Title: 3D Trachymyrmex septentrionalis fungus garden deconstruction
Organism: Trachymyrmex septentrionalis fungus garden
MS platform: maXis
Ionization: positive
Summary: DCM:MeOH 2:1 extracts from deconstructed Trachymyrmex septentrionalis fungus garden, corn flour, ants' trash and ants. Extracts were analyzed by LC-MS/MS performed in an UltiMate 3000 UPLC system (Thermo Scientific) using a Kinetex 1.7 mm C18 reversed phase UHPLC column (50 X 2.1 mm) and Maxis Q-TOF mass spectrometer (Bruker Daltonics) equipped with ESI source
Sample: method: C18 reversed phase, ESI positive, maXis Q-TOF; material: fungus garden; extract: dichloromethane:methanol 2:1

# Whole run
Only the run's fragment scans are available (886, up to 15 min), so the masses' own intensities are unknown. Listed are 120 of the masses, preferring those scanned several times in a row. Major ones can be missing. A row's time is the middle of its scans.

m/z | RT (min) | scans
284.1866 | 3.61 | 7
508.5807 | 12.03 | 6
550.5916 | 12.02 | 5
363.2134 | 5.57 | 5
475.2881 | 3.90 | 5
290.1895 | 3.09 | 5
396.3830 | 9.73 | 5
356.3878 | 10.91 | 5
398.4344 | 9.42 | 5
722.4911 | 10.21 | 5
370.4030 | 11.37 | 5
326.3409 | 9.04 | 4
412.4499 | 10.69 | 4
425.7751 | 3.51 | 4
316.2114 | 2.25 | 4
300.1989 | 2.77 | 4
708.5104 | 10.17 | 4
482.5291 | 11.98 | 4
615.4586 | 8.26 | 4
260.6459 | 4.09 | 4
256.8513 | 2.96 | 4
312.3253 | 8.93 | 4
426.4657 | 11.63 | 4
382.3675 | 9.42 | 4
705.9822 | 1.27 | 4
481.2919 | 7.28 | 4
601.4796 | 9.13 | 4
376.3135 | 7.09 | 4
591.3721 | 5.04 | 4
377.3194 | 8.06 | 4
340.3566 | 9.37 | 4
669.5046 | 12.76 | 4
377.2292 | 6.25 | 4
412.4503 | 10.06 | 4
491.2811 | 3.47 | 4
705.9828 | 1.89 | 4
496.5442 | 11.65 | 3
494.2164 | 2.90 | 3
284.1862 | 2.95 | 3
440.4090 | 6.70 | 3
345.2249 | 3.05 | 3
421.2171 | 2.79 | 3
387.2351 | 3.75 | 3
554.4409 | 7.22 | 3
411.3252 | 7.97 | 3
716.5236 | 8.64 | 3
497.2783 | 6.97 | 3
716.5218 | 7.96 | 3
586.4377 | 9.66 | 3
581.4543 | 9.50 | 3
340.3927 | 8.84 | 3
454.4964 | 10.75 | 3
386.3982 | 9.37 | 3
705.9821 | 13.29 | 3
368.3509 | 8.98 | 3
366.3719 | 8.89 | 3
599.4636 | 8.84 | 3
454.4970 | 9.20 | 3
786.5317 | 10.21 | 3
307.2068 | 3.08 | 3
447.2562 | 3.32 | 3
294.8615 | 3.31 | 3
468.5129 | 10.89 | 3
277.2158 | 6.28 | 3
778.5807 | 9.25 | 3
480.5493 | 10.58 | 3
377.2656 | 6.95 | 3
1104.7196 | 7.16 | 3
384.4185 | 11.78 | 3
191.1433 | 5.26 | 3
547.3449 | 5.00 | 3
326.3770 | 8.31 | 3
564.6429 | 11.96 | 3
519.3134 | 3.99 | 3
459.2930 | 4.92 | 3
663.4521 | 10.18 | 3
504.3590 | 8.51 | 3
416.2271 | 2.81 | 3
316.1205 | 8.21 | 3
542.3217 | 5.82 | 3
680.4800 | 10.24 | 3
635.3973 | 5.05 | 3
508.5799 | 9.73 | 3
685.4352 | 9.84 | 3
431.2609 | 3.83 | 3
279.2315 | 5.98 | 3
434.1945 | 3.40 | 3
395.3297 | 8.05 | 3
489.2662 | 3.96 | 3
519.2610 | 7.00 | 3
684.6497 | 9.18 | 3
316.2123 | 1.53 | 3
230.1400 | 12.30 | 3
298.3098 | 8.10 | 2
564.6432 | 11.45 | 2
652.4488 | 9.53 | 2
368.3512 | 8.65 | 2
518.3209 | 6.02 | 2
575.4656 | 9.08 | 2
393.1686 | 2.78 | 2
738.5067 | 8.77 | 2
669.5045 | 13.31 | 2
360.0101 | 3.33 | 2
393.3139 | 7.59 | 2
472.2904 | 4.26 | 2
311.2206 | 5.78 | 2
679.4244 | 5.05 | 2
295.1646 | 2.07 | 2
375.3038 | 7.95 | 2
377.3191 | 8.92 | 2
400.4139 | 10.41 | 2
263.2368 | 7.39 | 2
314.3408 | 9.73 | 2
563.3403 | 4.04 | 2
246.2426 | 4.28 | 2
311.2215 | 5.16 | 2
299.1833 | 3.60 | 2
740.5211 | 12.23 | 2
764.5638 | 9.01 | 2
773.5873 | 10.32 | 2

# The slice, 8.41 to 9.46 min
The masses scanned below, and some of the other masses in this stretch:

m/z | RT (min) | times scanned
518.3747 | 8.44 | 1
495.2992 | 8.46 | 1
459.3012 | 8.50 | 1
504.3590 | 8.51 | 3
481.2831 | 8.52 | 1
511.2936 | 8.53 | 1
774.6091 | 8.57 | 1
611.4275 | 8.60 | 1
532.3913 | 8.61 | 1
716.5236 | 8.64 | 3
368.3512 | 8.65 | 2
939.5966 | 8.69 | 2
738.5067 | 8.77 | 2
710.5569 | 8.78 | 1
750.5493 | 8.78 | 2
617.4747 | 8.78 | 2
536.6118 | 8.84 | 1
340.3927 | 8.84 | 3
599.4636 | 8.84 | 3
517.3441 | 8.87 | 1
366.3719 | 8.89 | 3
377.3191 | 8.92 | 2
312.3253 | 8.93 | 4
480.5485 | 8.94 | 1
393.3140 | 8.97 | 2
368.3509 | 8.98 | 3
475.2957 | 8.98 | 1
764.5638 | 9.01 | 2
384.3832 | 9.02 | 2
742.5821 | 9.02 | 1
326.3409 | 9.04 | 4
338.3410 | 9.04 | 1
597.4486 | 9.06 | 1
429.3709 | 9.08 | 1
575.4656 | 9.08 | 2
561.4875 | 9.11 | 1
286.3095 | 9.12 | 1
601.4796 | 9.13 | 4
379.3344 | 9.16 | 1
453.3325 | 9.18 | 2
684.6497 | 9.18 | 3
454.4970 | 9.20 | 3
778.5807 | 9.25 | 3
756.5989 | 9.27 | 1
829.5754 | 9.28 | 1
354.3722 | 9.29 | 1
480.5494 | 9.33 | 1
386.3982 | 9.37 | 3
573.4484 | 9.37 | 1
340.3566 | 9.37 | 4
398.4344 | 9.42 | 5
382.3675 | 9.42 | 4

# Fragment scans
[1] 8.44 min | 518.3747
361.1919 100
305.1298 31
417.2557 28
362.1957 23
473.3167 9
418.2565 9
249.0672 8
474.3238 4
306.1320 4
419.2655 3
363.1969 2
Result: Tentative formulas, best first: C31H53NO3P+ 0.10. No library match.

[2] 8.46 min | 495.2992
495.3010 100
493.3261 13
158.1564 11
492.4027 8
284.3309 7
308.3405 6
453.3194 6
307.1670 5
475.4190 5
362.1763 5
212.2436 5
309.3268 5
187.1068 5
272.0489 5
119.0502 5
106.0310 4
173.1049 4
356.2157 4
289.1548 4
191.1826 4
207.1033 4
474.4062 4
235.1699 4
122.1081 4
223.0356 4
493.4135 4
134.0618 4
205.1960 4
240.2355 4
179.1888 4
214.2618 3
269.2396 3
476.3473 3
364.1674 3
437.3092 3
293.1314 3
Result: The ion is C29H45NaO3P+. This ion alone may not settle the call.

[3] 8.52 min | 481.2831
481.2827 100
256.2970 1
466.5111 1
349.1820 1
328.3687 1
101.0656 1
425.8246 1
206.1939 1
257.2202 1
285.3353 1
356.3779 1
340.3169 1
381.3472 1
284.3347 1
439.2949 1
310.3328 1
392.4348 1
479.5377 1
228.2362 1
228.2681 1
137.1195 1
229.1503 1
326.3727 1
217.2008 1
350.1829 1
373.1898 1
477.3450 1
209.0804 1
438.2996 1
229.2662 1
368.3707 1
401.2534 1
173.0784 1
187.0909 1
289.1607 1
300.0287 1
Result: The ion is C28H43NaO3P+. This ion alone may not settle the call.

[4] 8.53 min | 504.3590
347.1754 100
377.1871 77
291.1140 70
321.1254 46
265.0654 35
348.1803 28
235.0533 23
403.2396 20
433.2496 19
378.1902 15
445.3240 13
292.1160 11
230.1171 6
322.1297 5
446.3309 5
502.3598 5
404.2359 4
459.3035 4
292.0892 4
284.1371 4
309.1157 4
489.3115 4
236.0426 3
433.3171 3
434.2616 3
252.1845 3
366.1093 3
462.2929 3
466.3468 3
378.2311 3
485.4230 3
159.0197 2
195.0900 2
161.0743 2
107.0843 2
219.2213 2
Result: Tentative composition C30H51NO3P+.

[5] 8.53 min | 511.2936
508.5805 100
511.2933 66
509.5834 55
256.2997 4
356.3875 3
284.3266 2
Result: The ion is C29H45NaO4P+. This ion alone may not settle the call. Much of the strong signal is not assigned to this ion.

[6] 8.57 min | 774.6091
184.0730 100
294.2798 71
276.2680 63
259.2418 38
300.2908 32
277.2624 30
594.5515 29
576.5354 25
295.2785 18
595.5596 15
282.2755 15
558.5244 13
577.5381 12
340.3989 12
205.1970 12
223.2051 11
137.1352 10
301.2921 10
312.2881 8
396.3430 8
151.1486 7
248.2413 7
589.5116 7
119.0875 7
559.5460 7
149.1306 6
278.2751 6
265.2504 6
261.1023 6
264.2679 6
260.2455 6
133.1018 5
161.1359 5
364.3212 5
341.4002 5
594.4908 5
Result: Precursor loses C6H12O6 to 594.5515. Small ions: 151.1486 C11H19+, 133.1018 C10H13+. Formula: undetermined. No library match.

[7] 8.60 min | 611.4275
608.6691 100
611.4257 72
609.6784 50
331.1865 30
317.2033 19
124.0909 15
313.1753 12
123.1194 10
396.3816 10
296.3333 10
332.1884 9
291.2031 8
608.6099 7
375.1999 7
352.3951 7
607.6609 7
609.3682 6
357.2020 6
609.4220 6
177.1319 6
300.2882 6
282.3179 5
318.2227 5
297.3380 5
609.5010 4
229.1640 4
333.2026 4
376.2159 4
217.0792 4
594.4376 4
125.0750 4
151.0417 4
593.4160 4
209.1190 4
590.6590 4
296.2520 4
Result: Tentative composition C36H60NaO6+. This scan alone may not settle the call. Much of the strong signal is not assigned to this ion.

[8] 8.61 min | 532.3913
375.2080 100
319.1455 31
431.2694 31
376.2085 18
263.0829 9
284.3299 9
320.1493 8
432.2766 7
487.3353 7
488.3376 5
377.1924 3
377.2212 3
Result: [M+NH4]+ of C32H51O3P, probably Irgafos 38, CCOP(Oc1c(C)cc(C(C)(C)C)cc1C(C)(C)C)Oc1c(C)cc(C(C)(C)C)cc1C(C)(C)C. This scan alone may not settle the call. Estimated probability 0.77.
Possible structures for C32H51O3P [M+NH4]+ (probability):
Irgafos 38, CCOP(Oc1c(C)cc(C(C)(C)C)cc1C(C)(C)C)Oc1c(C)cc(C(C)(C)C)cc1C(C)(C)C (0.77)
not listed (0.23)
Peak assignments:
487.3353 = C30H48O3P+ (C2H7N lost)
375.2080 = C22H32O3P+
319.1455 = C18H24O3P+
263.0829 = C14H16O3P+

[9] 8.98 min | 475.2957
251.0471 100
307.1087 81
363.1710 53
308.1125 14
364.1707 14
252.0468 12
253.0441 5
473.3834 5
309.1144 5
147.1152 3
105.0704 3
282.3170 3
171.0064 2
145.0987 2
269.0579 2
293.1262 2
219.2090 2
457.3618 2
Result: C28H44O4P+; most likely C28H43O4P as [M+H]+. No structure assigned. Estimated probability 0.87.
Peak assignments:
363.1710 = C20H28O4P+
307.1087 = C16H20O4P+
251.0471 = C12H12O4P+

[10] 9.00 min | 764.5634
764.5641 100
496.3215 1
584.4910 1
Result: Tentative composition C42H79NNaO9+. This scan alone may not settle the call.

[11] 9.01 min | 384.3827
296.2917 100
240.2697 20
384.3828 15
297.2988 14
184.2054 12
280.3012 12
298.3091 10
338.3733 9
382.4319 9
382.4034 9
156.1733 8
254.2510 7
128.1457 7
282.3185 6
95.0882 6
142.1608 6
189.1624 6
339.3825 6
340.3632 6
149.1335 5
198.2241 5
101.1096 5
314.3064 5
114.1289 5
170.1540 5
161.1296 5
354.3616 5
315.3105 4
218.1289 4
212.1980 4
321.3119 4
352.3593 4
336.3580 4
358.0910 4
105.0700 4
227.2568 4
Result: The ion is C24H50NO2+. This scan alone may not settle the call. Much of the strong signal is not assigned to this ion.

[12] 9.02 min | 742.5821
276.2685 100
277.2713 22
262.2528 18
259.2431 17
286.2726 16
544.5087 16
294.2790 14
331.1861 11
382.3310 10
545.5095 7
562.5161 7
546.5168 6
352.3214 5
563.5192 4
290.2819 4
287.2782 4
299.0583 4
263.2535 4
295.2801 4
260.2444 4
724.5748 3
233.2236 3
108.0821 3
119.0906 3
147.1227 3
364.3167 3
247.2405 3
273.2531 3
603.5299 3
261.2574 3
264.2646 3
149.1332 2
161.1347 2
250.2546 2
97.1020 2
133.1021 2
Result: Lipid HexCer 36:2;O3 (C42H79NO9, [M+H]+); chains and positions are not fixed. Estimated probability 0.94.
Peak assignments:
563.5192 = C40H67O+
544.5087 = C36H66NO2+
382.3310 = C23H44NO3+
352.3214 = C22H42NO2+
294.2790 = C19H36NO+
276.2685 = C19H34N+
262.2528 = C18H32N+
259.2431 = C19H31+

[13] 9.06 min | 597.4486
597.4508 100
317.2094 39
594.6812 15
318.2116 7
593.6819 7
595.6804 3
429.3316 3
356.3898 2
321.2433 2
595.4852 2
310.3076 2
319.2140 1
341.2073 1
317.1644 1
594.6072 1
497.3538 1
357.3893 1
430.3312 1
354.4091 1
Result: Tentative composition C36H62NaO5+. Estimated probability 0.61.
Peak assignments:
597.4508 = C36H62NaO5+ precursor
317.2094 = C18H30NaO3+

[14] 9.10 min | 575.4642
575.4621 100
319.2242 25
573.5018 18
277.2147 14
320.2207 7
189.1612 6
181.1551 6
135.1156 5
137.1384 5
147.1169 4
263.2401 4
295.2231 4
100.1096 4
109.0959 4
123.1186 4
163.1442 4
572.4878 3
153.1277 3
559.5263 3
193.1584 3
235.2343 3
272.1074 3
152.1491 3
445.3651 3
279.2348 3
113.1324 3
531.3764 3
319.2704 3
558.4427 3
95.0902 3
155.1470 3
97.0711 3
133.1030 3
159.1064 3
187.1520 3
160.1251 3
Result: Precursor loses NH3 to 558.4427. Small ions: 163.1442 C7H19N2O2+, 147.1169 C11H15+, 113.1324 C8H17+. Formula: undetermined. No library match.

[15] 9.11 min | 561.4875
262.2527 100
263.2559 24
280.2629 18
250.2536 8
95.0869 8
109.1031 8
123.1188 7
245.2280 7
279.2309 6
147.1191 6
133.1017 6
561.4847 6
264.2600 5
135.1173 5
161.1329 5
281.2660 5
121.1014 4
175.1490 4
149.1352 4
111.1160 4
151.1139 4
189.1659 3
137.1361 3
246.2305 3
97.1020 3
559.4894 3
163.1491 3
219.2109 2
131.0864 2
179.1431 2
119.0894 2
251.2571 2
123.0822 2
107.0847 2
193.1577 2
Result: Tentative composition C36H65O4+. The call may need more than this one scan. Much of the strong signal is not assigned to this ion.

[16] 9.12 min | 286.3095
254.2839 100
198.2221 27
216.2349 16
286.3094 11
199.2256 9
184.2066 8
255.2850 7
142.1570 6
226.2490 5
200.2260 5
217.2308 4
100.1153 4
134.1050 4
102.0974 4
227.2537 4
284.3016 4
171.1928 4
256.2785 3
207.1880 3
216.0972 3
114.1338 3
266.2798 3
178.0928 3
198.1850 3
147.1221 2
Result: C18H40NO+; most likely C18H39NO as [M+H]+. No structure assigned. This scan alone may not settle the call. Estimated probability 0.91.
Peak assignments:
286.3094 = C18H40NO+ precursor
254.2839 = C17H36N+ (CH4O lost)
198.2221 = C13H28N+ (C5H12O lost)
184.2066 = C12H26N+

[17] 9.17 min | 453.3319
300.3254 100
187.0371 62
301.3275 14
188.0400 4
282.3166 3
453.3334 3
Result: Tentative composition C28H46NaO3+. This scan alone may not settle the call. Much of the strong signal is not assigned to this ion.

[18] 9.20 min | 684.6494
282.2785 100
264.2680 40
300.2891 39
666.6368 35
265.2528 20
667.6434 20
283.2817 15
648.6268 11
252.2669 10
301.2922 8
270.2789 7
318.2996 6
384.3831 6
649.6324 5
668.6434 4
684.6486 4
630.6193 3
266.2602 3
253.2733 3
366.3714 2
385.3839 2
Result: A weak lead: Cer 42:0;O4, C42H85NO5, [M+H]+. Estimated probability 0.53.
Peak assignments:
684.6486 = C42H86NO5+ precursor
648.6268 = C42H82NO3+ (2 H2O lost)
384.3831 = C24H50NO2+
318.2996 = C18H40NO3+
300.2891 = C18H38NO2+
282.2785 = C18H36NO+
270.2789 = C17H36NO+
265.2528 = C18H33O+
264.2680 = C18H34N+

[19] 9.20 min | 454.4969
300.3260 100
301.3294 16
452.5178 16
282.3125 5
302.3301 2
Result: Tentative composition C30H64NO+. Estimated probability 0.81.
Peak assignments:
300.3260 = C19H42NO+

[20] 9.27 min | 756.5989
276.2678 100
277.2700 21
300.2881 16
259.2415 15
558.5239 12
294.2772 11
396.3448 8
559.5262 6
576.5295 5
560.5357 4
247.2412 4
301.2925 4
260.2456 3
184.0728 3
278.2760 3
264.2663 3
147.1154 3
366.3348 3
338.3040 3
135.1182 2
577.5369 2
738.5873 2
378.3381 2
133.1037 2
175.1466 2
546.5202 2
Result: Tentative composition C43H82NO9+. This ion alone may not settle the call. Estimated probability 0.84.
Peak assignments:
276.2678 = C19H34N+
259.2415 = C19H31+

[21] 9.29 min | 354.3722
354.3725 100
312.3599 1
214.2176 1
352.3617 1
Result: Tentative composition C23H48NO+. This scan alone may not settle the call.

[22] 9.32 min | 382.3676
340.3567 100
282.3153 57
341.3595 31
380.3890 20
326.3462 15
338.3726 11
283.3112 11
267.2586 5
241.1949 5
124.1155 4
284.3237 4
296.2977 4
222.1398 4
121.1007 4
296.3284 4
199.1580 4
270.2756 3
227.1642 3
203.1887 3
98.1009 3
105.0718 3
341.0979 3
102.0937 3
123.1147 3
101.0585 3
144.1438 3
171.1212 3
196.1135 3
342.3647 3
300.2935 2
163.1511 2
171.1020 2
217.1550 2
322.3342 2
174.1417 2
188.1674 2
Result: The ion is C24H48NO2+. This scan alone may not settle the call. Estimated probability 0.90.
Peak assignments:
340.3567 = C22H46NO+ (C2H2O lost)
296.2977 = C19H38NO+ (C5H10O lost)
282.3153 = C19H40N+

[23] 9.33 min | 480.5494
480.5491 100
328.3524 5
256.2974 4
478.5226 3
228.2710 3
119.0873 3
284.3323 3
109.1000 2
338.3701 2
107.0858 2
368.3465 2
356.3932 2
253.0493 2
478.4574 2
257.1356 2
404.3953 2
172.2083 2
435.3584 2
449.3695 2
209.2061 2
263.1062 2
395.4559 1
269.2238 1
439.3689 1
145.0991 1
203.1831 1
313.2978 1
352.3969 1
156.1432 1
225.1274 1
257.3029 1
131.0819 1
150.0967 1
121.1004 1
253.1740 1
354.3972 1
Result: Tentative composition C33H70N+.

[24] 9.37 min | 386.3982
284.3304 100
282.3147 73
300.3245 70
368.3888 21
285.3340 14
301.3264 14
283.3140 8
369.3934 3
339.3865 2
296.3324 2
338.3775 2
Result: C24H52NO2+; most likely C24H51NO2 as [M+H]+. No structure assigned. Estimated probability 0.72.
Peak assignments:
368.3888 = C24H50NO+ (H2O lost)
284.3304 = C19H42N+
282.3147 = C19H40N+

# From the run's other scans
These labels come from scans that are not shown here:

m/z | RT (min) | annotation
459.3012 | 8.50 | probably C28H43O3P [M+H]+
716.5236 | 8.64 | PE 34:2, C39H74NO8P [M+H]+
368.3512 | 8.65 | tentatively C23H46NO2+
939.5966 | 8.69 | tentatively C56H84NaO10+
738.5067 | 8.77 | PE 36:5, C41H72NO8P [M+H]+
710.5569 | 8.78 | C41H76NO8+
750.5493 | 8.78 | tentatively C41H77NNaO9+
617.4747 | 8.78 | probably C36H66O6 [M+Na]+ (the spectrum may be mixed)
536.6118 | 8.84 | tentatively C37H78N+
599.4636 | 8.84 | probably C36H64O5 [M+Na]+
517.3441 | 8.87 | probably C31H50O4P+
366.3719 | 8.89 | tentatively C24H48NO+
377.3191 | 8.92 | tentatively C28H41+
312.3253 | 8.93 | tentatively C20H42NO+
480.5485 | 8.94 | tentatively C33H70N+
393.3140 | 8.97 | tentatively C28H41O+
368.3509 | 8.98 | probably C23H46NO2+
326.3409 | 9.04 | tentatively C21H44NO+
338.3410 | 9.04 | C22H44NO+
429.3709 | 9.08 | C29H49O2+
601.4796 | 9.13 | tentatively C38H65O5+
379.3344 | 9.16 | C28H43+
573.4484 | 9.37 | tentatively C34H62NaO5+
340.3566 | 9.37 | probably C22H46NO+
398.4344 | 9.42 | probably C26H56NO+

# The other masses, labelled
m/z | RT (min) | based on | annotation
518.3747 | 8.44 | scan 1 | unlabelled
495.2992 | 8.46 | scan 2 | probably C29H45NaO3P+
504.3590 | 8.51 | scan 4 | tentatively C30H51NO3P+
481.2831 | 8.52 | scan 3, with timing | probably [M+Na]+ of the molecule that gives 459.3012 (C28H43O3P)
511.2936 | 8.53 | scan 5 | probably C29H45NaO4P+ (the spectrum may be mixed)
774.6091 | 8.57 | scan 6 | unlabelled
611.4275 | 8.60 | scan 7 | tentatively C36H60NaO6+ (the spectrum may be mixed)
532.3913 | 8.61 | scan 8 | likely Irgafos 38, C32H51O3P [M+NH4]+, usually a lab contaminant
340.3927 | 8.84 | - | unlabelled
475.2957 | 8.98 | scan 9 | probably C28H43O4P [M+H]+
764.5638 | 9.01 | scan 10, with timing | probably [M+Na]+ of the molecule that gives 742.5821 (HexCer 36:2;O3)
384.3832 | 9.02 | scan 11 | probably C24H50NO2+ (the spectrum may be mixed)
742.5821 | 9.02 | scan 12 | HexCer 36:2;O3, C42H79NO9 [M+H]+
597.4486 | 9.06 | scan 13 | tentatively C36H62NaO5+
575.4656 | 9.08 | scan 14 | unlabelled
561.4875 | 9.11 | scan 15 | tentatively C36H65O4+ (the spectrum may be mixed)
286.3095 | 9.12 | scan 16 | probably C18H39NO [M+H]+
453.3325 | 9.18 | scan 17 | tentatively C28H46NaO3+ (the spectrum may be mixed)
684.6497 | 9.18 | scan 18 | tentatively Cer 42:0;O4, C42H85NO5 [M+H]+
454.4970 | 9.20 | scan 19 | tentatively C30H64NO+
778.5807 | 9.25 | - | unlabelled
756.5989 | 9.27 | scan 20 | tentatively C43H82NO9+
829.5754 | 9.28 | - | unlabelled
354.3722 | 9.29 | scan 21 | tentatively C23H48NO+
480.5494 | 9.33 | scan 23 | tentatively C33H70N+
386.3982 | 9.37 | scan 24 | probably C24H51NO2 [M+H]+
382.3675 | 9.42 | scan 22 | probably C24H48NO2+

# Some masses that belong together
- At 8.50 min, 2 masses probably come from one molecule, C28H43O3P: 459.3012 [M+H]+ and 481.2831 [M+Na]+.
- At 9.02 min, 2 masses probably come from one molecule, HexCer 36:2;O3 (C42H79NO9): 742.5821 [M+H]+ and 764.5638 [M+Na]+.